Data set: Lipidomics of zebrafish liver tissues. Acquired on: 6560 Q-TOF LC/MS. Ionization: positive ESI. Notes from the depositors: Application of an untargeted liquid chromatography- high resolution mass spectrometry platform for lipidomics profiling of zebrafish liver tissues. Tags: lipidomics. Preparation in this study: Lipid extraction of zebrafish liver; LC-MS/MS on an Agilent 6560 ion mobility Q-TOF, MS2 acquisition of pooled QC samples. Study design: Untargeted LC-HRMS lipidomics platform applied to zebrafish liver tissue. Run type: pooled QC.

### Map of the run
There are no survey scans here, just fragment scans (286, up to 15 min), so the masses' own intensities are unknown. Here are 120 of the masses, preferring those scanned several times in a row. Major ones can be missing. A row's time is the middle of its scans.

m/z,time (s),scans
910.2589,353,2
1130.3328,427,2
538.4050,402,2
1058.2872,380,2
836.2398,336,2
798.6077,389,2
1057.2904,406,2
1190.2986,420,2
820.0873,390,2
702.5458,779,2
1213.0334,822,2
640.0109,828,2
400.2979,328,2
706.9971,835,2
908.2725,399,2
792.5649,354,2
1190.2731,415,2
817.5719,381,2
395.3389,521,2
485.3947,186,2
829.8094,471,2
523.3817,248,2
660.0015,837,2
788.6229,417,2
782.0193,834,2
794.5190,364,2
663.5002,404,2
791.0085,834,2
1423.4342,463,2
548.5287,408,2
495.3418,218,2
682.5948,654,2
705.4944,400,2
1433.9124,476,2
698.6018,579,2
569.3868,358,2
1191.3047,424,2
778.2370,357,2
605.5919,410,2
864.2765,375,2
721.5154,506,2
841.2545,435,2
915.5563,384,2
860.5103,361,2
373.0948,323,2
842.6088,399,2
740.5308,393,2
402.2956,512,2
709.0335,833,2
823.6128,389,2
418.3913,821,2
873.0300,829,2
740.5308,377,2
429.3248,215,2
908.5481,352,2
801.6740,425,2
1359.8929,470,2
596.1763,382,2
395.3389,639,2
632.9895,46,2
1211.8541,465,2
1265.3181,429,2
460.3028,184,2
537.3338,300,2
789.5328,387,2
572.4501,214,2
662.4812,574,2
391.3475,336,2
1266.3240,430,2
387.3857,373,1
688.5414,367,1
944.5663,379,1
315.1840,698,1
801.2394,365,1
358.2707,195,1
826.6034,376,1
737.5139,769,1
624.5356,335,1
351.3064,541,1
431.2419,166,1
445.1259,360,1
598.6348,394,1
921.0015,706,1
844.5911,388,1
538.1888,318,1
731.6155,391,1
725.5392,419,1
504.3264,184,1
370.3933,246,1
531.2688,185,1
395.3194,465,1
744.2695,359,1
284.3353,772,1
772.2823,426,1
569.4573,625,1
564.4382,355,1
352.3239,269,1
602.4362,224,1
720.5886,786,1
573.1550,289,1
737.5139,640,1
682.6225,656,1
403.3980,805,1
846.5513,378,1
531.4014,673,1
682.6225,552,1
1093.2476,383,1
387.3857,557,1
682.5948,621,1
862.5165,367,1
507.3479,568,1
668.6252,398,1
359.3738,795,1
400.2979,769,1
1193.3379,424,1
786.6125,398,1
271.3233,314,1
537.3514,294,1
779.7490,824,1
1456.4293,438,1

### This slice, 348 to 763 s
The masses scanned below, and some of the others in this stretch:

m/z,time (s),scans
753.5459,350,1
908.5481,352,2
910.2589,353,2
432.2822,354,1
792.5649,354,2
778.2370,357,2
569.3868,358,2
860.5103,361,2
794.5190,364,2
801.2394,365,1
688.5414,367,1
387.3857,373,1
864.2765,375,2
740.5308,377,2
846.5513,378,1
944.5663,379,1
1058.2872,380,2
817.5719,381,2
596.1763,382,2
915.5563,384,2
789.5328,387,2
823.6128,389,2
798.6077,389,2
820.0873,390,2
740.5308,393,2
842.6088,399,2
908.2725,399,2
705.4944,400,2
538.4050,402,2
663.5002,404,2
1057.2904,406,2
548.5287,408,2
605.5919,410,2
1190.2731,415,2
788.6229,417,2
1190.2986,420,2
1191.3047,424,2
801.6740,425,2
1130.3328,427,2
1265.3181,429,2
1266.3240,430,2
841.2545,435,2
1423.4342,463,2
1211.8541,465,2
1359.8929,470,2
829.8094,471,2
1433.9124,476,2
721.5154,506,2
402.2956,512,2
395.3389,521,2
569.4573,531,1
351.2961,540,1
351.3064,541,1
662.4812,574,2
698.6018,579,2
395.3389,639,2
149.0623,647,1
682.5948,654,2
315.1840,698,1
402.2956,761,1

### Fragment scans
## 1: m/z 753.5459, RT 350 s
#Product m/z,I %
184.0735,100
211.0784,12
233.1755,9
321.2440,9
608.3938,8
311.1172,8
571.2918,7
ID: A weak lead: PS 32:0, C38H74NO10P, [M+NH4]+. (p = 0.51).
Annotated peaks: 184.0735: C5H15NO4P+ | 233.1755: C12H25O4+ | 608.3938: C30H59NO9P+

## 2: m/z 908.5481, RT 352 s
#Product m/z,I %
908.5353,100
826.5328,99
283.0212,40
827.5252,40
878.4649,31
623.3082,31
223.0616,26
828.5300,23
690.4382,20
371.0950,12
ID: Best ion formula, uncertain: C47H81NaO13P+. What was isolated is the M+1 isotope of that ion.

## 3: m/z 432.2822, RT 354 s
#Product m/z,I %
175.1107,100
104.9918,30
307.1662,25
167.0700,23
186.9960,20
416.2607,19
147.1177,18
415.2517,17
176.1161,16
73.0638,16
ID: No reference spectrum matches. No formula scored well. Neutral losses: NH3 to 415.2517. Fragments with one fitting formula: 147.1177 C11H15+.

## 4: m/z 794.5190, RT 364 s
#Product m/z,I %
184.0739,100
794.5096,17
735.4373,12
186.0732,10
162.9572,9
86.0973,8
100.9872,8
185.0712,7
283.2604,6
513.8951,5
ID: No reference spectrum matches. No formula scored well. Neutral losses: C3H9N to 735.4373. Fragments with one fitting formula: 86.0973 C5H12N+.

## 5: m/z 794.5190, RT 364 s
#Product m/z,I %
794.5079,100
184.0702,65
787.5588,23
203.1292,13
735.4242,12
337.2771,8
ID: Best ion formula, uncertain: C47H73NO7P+.

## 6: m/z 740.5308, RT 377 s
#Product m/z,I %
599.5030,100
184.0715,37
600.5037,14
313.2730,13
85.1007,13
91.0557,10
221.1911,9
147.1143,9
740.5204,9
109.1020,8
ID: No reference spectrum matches. No formula scored well. Neutral losses: C2H8NO4P to 599.5030. Fragments with one fitting formula: 109.1020 C8H13+, 85.1007 C6H13+.

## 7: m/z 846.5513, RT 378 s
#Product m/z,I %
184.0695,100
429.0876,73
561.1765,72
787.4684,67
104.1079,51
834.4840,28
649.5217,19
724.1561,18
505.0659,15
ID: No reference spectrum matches. No formula scored well. Neutral losses: C3H9N to 787.4684. Fragments with one fitting formula: 104.1079 C5H14NO+. Commonly read as 104.1079 (choline), though other structures fit.

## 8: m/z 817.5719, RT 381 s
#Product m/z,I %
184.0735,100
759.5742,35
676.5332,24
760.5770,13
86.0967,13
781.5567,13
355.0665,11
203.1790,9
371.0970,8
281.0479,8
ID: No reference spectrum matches. No formula scored well. Fragments with one fitting formula: 86.0967 C5H12N+.

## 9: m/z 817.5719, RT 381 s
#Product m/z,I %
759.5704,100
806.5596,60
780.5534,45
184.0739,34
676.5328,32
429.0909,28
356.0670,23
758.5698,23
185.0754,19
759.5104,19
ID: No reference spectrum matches. No formula scored well.

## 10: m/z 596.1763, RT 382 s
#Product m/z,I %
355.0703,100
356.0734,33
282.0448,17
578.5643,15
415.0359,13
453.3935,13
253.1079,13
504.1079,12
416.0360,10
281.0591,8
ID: Likely siloxane background ion. A better scan would help confirm this. (p = 0.91)

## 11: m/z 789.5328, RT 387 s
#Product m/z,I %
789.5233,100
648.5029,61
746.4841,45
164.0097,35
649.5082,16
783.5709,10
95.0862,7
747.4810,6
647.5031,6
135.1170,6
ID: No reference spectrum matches. No formula scored well. Neutral losses: C3H6 to 747.4810. Fragments with one fitting formula: 135.1170 C10H15+, 95.0862 C7H11+.

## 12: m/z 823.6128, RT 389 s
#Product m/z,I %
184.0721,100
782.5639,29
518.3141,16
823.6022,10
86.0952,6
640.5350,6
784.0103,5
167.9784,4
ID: Best ion formula, uncertain: C47H85NO8P+.

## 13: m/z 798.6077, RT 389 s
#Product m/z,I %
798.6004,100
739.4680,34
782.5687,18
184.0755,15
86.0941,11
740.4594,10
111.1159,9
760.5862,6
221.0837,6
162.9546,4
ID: Best ion formula, uncertain: C45H85NO8P+. (p = 0.80). Likely class: Glycerophospholipids.
Annotated peaks: 111.1159: C8H15+ | 184.0755: C12H10NO+ | 221.0837: C15H11NO+• | 760.5862: C42H83NO8P+ (loss of C3H2) | 782.5687: C44H81NO8P+ (loss of CH4) | 798.6004: C45H85NO8P+ (precursor)

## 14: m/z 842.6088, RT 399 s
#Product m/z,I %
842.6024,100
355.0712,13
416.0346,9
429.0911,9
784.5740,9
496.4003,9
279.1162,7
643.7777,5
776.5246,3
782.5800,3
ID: The ion is C48H86NNaO7P+. A better scan would help confirm this.

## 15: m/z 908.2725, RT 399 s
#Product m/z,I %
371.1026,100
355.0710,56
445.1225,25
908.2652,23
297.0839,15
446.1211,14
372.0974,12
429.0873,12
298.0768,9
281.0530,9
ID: Likely siloxane background ion. (p = 0.95)

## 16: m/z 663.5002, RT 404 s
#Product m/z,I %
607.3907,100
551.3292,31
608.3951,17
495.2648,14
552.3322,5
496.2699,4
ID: Best ion formula, uncertain: C41H68NaO5+. This ion alone may not settle the call.

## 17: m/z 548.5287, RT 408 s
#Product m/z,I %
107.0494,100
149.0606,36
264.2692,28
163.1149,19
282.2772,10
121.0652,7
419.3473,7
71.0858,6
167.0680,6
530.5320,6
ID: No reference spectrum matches. No formula scored well. Fragments with one fitting formula: 121.0652 C8H9O+, 107.0494 C7H7O+, 71.0858 C5H11+.

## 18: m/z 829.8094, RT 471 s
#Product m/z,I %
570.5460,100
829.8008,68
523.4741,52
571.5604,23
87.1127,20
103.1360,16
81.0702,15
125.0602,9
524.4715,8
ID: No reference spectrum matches. No formula scored well. Fragments with one fitting formula: 125.0602 C7H9O2+, 81.0702 C6H9+.

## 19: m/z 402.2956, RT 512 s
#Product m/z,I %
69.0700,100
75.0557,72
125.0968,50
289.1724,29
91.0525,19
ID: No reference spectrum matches. No formula scored well. Fragments with one fitting formula: 125.0968 C8H13O+, 75.0557 C2H7N2O+, 69.0700 C5H9+.

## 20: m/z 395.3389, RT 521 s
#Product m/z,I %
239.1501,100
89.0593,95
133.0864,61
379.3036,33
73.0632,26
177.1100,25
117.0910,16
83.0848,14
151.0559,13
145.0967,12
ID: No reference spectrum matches. No formula scored well. Fragments with one fitting formula: 145.0967 C6H13N2O2+, 133.0864 C6H13O3+, 89.0593 C4H9O2+, 83.0848 C6H11+. Commonly read as 133.0864 (polyethylene glycol unit), 89.0593 (polyethylene glycol unit), though other structures fit.

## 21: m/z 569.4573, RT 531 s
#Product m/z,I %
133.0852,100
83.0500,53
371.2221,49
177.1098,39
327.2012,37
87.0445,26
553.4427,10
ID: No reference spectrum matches. No formula scored well. Fragments with one fitting formula: 87.0445 C4H7O2+, 83.0500 C5H7O+.

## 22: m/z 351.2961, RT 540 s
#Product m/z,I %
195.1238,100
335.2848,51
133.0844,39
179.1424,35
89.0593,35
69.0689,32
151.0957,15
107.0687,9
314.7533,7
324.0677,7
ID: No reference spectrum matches. No formula scored well. Fragments with one fitting formula: 89.0593 C4H9O2+, 69.0689 C5H9+. Commonly read as 89.0593 (polyethylene glycol unit), though other structures fit.

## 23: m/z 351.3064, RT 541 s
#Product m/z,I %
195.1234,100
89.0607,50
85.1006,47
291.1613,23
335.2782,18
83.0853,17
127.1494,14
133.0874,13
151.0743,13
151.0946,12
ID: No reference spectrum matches. No formula scored well. Fragments with one fitting formula: 85.1006 C6H13+, 83.0853 C6H11+.

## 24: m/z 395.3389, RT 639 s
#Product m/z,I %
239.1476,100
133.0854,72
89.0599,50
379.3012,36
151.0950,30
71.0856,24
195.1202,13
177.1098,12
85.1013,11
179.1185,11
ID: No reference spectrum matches. No formula scored well. Fragments with one fitting formula: 89.0599 C4H9O2+, 85.1013 C6H13+, 71.0856 C5H11+. Commonly read as 89.0599 (polyethylene glycol unit), though other structures fit.

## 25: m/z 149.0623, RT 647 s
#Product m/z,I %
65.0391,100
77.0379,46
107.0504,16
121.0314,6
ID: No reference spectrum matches. No formula scored well. Neutral losses: C2H2O to 107.0504.

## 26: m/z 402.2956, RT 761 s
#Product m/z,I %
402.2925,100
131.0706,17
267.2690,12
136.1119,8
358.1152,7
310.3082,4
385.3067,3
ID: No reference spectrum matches. No formula scored well. Fragments with one fitting formula: 136.1119 C9H14N+, 131.0706 C6H11O3+.

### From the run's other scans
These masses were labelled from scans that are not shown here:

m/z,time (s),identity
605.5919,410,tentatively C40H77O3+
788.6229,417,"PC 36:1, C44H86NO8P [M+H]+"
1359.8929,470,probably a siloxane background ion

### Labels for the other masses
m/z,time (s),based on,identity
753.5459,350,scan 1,"tentatively PS 32:0, C38H74NO10P [M+NH4]+"
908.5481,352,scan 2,perhaps an isotope peak of C47H81NaO13P+
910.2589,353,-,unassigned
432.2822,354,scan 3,unassigned
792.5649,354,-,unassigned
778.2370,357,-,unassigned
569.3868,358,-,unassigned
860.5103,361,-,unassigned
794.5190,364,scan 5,tentatively C47H73NO7P+
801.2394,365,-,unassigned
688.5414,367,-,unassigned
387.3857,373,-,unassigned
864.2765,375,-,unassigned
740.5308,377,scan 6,unassigned
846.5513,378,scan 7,unassigned
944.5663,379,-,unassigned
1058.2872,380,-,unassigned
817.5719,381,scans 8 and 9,unassigned
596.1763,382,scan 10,probably a siloxane background ion
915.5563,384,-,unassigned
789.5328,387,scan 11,unassigned
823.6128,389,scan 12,perhaps an isotope peak of C47H85NO8P+
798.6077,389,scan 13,tentatively C45H85NO8P+
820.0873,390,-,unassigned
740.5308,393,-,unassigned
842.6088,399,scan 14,probably C48H86NNaO7P+
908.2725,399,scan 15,probably a siloxane background ion
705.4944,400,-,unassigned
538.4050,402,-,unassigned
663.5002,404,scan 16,tentatively C41H68NaO5+
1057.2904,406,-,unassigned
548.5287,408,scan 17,unassigned
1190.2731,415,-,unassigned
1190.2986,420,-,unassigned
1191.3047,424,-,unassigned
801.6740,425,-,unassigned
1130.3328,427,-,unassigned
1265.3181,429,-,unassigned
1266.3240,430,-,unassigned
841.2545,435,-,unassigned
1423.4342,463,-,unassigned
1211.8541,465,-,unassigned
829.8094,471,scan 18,unassigned
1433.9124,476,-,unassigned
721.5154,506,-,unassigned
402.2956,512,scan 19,unassigned
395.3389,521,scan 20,unassigned
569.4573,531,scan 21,unassigned
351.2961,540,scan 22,unassigned
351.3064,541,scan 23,unassigned
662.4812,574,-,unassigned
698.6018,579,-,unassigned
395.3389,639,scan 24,unassigned
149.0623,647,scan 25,unassigned
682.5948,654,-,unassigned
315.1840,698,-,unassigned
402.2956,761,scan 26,unassigned